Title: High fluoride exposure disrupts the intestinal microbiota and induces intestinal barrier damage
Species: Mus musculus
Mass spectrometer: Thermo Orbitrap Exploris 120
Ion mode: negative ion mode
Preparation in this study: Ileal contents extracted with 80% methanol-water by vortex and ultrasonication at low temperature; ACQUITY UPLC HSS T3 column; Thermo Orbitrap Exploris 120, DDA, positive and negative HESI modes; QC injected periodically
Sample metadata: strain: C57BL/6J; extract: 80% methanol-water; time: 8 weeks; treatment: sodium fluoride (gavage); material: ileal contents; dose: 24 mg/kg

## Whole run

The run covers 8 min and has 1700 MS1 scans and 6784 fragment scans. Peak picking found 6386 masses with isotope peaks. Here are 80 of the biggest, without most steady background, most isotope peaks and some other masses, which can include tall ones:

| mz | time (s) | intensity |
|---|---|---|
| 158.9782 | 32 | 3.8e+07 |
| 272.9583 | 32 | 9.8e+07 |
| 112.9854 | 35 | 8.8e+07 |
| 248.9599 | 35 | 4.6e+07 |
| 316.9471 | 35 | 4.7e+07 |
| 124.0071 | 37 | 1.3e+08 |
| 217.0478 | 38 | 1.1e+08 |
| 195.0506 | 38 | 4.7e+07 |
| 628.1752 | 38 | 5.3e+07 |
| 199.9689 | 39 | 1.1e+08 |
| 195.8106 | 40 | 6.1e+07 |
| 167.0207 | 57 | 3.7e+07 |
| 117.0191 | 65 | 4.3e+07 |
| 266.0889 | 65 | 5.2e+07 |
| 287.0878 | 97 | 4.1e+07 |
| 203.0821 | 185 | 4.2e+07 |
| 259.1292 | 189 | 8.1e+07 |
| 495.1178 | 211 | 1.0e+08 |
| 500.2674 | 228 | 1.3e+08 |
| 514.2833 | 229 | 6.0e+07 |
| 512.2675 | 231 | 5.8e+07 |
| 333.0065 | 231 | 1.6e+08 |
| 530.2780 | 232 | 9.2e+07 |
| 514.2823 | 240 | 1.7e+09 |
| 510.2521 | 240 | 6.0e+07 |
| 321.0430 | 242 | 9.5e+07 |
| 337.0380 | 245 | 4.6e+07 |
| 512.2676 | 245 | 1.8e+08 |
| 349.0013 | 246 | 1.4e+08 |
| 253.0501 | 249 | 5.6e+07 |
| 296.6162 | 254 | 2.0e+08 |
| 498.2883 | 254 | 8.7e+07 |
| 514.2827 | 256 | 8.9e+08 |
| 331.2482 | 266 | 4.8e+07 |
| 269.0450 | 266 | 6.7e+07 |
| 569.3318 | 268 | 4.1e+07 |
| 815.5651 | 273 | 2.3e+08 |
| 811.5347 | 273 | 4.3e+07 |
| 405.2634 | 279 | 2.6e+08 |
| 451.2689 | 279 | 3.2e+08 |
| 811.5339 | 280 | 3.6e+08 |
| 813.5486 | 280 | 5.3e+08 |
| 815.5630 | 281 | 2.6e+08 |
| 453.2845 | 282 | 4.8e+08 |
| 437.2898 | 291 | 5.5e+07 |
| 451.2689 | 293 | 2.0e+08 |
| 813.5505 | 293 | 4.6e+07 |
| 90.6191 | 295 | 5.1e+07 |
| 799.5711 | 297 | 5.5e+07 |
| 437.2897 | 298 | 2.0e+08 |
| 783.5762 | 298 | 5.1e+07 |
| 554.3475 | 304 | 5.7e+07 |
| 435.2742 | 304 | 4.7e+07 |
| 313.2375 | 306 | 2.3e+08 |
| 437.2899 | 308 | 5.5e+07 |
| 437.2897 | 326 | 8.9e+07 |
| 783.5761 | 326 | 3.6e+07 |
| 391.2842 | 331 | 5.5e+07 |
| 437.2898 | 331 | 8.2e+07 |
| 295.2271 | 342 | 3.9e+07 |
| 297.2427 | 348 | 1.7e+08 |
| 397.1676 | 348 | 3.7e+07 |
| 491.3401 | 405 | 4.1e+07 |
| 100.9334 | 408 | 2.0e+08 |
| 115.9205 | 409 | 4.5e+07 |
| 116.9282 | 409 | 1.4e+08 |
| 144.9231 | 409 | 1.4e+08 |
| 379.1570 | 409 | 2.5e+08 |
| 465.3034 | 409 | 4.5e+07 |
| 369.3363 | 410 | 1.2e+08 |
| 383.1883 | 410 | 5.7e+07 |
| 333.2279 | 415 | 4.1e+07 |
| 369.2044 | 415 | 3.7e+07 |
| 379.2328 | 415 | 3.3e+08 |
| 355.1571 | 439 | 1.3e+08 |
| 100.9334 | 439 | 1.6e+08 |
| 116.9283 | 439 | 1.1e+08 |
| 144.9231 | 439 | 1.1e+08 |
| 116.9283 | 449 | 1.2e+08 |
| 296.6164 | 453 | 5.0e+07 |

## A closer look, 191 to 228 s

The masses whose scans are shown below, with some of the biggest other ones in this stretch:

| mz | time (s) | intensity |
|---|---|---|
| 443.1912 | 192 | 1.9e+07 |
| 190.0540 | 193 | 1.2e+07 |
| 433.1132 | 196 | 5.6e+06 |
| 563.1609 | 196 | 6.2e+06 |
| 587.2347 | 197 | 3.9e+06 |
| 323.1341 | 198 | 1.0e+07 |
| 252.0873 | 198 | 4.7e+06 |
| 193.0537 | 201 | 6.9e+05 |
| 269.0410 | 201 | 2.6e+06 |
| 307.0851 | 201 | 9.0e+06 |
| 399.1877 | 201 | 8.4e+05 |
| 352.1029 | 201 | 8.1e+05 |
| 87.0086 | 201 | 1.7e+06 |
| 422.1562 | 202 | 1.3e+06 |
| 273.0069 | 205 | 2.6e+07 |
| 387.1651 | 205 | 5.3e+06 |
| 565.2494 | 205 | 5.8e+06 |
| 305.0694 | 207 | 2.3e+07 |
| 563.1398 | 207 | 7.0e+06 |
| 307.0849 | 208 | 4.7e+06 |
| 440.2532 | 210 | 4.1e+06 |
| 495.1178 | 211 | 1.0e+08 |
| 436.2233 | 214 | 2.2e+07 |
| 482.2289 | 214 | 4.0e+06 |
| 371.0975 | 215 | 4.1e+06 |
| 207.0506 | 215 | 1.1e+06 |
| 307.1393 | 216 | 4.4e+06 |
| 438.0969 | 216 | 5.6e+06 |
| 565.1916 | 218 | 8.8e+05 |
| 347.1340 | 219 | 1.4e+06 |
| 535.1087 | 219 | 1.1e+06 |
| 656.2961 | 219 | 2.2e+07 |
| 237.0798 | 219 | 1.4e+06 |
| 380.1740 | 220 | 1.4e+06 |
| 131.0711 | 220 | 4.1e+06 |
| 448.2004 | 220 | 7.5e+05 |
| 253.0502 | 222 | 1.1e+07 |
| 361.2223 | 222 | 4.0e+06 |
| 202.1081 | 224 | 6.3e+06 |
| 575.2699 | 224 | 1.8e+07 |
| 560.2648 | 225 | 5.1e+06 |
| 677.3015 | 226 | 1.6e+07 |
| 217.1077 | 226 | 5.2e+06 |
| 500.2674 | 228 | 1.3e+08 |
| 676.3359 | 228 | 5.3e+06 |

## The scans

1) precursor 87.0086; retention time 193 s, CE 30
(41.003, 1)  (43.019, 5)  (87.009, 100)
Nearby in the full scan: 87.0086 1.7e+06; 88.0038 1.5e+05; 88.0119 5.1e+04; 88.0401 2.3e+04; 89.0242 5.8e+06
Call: Peaks explained: 43.019 C2H3O-, 41.003 C2HO-. The ion is C3H3O3-. May be an in-source fragment.

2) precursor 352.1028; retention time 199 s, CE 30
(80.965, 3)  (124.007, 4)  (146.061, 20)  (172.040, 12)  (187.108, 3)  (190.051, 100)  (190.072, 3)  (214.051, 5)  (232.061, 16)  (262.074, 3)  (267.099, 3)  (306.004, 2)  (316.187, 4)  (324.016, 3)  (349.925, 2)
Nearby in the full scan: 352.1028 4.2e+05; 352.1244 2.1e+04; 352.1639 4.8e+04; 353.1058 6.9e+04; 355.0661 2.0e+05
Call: Fragment formulas: 232.061 C12H10NO4-, 190.051 C10H8NO3-, 172.040 C10H6NO2-, 146.061 C9H8NO-. C16H18NO8-; most likely C16H19NO8 as [M-H]-. No structure assigned.

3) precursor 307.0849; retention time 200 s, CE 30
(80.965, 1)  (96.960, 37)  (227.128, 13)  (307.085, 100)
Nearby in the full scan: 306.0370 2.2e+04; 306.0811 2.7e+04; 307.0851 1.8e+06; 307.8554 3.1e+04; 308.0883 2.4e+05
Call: Peaks explained: 227.128 C12H19O4-, 96.960 HO4S-. C12H19O7S-; most likely C12H20O7S as [M-H]-. No structure assigned.

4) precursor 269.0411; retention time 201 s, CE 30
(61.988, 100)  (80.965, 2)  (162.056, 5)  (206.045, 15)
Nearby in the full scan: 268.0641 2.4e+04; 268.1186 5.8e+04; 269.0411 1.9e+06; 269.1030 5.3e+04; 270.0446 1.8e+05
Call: The ion is C10H9N2O7-.

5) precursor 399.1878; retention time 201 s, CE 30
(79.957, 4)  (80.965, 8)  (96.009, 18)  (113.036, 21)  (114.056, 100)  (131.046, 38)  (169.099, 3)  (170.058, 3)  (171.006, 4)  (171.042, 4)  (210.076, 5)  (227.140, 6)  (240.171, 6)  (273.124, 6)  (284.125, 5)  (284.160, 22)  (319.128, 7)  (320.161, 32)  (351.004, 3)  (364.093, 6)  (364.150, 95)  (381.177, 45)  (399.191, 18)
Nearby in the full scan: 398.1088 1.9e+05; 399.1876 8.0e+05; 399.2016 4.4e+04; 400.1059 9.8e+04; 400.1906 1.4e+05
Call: Assigned product ions: 381.177 C17H25N4O6-, 364.150 C17H22N3O6-, 131.046 C4H7N2O3-, 114.056 C5H8NO2-. C17H27N4O7-; most likely C17H28N4O7 as [M-H]-. No structure assigned.
Chance of each structure for C17H28N4O7 [M-H]-: CCC(C)C(NC(=O)CNC(=O)C(N)CC(=O)O)C(=O)N1CCCC1C(=O)O (in silico), p=0.09 | CC(C)CC(NC(=O)CNC(=O)C(N)CC(=O)O)C(=O)N1CCCC1C(=O)O (in silico), p=0.07 | not listed, p=0.84

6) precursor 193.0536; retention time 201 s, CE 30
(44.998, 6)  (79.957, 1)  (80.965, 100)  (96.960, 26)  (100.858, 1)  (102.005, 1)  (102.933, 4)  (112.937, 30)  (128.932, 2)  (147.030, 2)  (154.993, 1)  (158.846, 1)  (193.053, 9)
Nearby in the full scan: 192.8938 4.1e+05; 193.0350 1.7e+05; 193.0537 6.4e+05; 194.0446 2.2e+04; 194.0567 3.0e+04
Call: C7H13O4S-; most likely C7H14O4S as [M-H]-. No structure assigned.
Chance of each structure for C7H14O4S [M-H]-: 3-oxoheptane-1-sulfonic acid, CCCCC(=O)CCS(=O)(=O)O, p=0.39 | CC(C)CC(=O)CCS(=O)(=O)O (in silico), p=0.04 | 1-oxoheptane-1-sulfonic acid, CCCCCCC(=O)S(=O)(=O)O, p=0.03 | not listed, p=0.54

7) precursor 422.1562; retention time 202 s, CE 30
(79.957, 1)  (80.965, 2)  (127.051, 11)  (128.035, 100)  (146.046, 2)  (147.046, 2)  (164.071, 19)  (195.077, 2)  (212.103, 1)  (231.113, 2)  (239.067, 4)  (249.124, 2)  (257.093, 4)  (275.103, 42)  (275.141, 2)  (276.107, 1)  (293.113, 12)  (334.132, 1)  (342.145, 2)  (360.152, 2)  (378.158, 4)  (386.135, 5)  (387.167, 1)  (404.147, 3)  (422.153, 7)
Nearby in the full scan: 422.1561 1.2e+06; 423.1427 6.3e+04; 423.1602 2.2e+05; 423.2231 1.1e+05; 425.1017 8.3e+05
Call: Peaks explained: 386.135 C19H20N3O6-, 293.113 C14H17N2O5-, 275.103 C14H15N2O4-, 164.071 C9H10NO2-, 128.035 C5H6NO3-, 127.051 C5H7N2O2-. C19H24N3O8-; most likely C19H25N3O8 as [M-H]-. No structure assigned. Class: Carboxylic acids and derivatives.
Chance of each structure for C19H25N3O8 [M-H]-: Glu-Glu-Phe, NC(CCC(=O)O)C(=O)NC(CCC(=O)O)C(=O)NC(Cc1ccccc1)C(=O)O, p=0.23 | NC(CCC(=O)NC(CCC(=O)O)C(=O)NC(Cc1ccccc1)C(=O)O)C(=O)O (in silico), p=0.06 | not listed, p=0.71

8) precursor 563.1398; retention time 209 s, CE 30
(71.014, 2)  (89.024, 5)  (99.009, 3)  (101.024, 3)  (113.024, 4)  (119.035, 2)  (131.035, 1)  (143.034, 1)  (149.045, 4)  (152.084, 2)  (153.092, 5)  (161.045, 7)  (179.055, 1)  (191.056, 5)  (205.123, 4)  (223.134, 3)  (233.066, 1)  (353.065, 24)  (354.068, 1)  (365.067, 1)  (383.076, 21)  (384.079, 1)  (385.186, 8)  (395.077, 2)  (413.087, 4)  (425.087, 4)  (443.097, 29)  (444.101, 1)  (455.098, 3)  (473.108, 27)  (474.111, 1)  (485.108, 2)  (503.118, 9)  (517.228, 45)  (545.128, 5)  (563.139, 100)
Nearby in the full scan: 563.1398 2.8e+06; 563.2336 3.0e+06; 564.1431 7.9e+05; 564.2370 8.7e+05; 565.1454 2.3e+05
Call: The ion is C26H27O14-. The spectrum may be mixed.

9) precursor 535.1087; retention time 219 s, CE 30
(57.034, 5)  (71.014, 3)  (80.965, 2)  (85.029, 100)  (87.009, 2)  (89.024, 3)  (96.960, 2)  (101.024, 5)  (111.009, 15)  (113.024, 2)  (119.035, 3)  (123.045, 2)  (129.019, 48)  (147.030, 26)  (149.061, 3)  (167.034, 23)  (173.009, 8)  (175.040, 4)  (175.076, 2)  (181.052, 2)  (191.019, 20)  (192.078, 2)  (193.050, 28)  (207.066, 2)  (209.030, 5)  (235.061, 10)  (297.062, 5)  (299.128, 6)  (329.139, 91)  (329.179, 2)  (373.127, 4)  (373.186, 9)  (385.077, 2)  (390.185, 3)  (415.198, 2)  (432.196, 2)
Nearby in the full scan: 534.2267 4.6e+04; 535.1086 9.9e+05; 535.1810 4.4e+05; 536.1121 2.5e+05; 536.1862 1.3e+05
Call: Fragments: 129.019 C5H5O4-, 85.029 C4H5O2-. C24H23O14-; most likely C24H24O14 as [M-H]-. No structure assigned.
Chance of each structure for C24H24O14 [M-H]-: COc1cc(C=CC(=O)OC(C(=O)O)C(O)C(O)C(OC(=O)c2ccc(O)c(OC)c2)C(=O)O)ccc1O (in silico), p=0.06 | COc1cc(C=CC(=O)OC(C(O)C(=O)O)C(O)C(OC(=O)c2ccc(O)c(OC)c2)C(=O)O)ccc1O (in silico), p=0.03 | COc1cc(C=CC(=O)OC(C(=O)O)C(O)C(OC(=O)c2ccc(O)c(OC)c2)C(O)C(=O)O)ccc1O (in silico), p=0.03 | not listed, p=0.88

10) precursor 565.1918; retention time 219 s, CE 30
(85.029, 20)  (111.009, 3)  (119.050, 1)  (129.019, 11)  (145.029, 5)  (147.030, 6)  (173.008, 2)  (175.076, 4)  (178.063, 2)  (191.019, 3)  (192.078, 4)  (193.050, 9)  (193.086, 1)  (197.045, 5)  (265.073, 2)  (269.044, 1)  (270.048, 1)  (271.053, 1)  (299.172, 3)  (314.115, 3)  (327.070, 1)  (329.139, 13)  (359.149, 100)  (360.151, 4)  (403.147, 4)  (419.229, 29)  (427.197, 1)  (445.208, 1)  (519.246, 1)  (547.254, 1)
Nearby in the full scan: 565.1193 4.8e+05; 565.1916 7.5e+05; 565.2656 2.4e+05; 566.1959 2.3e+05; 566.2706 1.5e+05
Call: Assigned ions: 359.149 C20H23O6-, 329.139 C19H21O5-, 129.019 C5H5O4-, 85.029 C4H5O2-. The ion is C27H33O13-.

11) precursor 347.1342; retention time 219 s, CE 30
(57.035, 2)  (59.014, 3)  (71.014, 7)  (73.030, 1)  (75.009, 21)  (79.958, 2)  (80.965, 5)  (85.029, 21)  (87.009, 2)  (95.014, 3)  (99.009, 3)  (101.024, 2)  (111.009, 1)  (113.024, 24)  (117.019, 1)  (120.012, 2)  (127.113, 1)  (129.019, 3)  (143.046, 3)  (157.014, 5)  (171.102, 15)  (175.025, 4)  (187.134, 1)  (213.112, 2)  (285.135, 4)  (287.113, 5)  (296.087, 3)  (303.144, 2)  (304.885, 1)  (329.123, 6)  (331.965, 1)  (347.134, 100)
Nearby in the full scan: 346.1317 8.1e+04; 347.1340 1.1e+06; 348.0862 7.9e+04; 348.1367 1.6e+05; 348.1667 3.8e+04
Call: Peaks explained: 171.102 C9H15O3-, 113.024 C5H5O3-, 85.029 C4H5O2-, 75.009 C2H3O3-. The ion is C15H23O9-.

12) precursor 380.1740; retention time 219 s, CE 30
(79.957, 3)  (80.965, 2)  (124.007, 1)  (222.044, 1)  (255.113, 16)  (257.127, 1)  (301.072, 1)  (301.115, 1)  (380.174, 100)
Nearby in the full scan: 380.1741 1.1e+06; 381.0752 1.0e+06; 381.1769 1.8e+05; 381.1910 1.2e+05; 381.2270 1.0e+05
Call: Assigned product ions: 222.044 C7H12NO5S-, 124.007 C2H6NO3S-, 80.965 HO3S-. C16H30NO7S- fits the precursor's mass; [M-H]- of C16H31NO7S. Structure not assigned.

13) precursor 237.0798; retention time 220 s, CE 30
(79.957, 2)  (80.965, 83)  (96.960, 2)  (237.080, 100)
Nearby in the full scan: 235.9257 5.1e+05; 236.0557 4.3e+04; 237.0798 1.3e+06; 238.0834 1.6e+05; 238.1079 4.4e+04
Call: C9H17O5S-; most likely C9H18O5S as [M-H]-. No structure assigned.
Chance of each structure for C9H18O5S [M-H]-: CCCCCCOC(=O)CCS(=O)(=O)O (in silico), p=0.05 | 1-hydroxy-3-oxononane-1-sulfonic acid, CCCCCCC(=O)CC(O)S(=O)(=O)O, p=0.04 | CCCCCCC(CC(=O)O)S(=O)(=O)O (in silico), p=0.03 | not listed, p=0.88

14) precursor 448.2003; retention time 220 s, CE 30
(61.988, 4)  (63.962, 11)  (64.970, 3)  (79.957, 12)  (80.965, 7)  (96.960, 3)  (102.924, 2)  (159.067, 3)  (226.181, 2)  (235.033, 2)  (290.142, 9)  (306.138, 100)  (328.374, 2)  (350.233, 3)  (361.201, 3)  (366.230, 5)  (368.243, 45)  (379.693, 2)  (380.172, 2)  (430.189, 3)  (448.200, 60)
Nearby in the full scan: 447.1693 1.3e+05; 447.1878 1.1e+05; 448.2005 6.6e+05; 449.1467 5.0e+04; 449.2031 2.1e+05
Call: Assigned ions: 368.243 C20H34NO5-, 306.138 C13H24NO5S-, 290.142 C13H24NO4S-. Ion C20H34NO8S-; neutral C20H35NO8S, RDBE 4; structure open.

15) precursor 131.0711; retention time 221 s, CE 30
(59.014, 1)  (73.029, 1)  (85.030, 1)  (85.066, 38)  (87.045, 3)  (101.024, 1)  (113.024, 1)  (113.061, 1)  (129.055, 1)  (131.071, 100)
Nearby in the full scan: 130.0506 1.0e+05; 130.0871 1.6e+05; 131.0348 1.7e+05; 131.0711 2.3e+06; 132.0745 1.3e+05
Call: The ion is C6H11O3-.

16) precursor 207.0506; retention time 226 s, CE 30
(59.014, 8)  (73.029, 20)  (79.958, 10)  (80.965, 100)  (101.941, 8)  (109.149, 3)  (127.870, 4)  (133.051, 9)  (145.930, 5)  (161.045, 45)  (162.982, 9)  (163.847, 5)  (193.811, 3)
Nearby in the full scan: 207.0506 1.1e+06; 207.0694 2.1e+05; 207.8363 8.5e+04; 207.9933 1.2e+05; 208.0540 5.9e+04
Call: Assigned ions: 161.045 C6H9O5-, 133.051 C5H9O4-, 73.029 C3H5O2-. The ion is C7H11O7-. Some main peaks are unassigned, so the spectrum may be mixed.

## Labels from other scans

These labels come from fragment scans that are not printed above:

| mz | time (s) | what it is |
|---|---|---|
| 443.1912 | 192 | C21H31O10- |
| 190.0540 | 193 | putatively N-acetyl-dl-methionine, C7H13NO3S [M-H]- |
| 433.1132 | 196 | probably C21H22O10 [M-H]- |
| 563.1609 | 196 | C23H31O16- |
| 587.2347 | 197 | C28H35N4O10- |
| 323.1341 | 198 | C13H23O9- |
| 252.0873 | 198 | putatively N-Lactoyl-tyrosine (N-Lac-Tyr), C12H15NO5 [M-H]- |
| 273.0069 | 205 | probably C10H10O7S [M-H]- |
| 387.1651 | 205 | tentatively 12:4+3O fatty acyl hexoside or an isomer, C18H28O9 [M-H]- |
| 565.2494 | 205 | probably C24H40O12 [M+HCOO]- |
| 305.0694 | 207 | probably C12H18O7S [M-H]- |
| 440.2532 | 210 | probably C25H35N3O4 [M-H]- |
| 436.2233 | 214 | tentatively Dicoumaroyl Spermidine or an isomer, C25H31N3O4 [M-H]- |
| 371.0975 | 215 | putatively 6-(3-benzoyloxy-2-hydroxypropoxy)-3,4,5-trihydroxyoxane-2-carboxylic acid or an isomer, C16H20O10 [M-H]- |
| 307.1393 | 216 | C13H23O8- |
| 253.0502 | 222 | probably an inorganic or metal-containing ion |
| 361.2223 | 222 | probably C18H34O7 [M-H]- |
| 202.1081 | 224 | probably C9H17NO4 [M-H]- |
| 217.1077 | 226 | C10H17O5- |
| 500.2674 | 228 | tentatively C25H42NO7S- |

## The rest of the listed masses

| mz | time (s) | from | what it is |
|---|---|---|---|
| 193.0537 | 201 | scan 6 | probably C7H14O4S [M-H]- |
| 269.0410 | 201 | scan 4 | C10H9N2O7- |
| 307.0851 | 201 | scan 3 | probably C12H20O7S [M-H]- |
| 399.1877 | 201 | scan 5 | probably C17H28N4O7 [M-H]- |
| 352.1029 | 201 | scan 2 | probably C16H19NO8 [M-H]- |
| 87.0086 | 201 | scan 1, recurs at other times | C3H3O3- (perhaps background, or a peak's tail) |
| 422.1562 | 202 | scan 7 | probably C19H25N3O8 [M-H]- |
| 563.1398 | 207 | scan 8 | C26H27O14- (the spectrum may be mixed) |
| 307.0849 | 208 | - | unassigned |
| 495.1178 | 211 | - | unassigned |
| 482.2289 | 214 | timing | probably [M+HCOO]- of the molecule that gives 436.2233 (tentatively Dicoumaroyl Spermidine or an isomer) |
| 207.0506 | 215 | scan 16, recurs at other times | probably C7H11O7- (the spectrum may be mixed) (perhaps background, or a peak's tail) |
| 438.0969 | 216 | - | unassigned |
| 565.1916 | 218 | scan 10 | C27H33O13- |
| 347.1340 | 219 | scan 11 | C15H23O9- |
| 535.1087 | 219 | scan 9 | probably C24H24O14 [M-H]- |
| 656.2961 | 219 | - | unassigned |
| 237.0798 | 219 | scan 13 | probably C9H18O5S [M-H]- |
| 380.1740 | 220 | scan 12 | probably C16H31NO7S [M-H]- |
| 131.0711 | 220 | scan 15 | C6H11O3- |
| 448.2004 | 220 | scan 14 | C20H34NO8S- |
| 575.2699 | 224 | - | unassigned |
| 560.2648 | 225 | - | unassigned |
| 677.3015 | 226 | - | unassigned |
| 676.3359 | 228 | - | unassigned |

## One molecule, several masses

- At 214 s, 2 masses probably come from one molecule, tentatively Dicoumaroyl Spermidine or an isomer (C25H31N3O4): 436.2233 [M-H]- and 482.2289 [M+HCOO]-.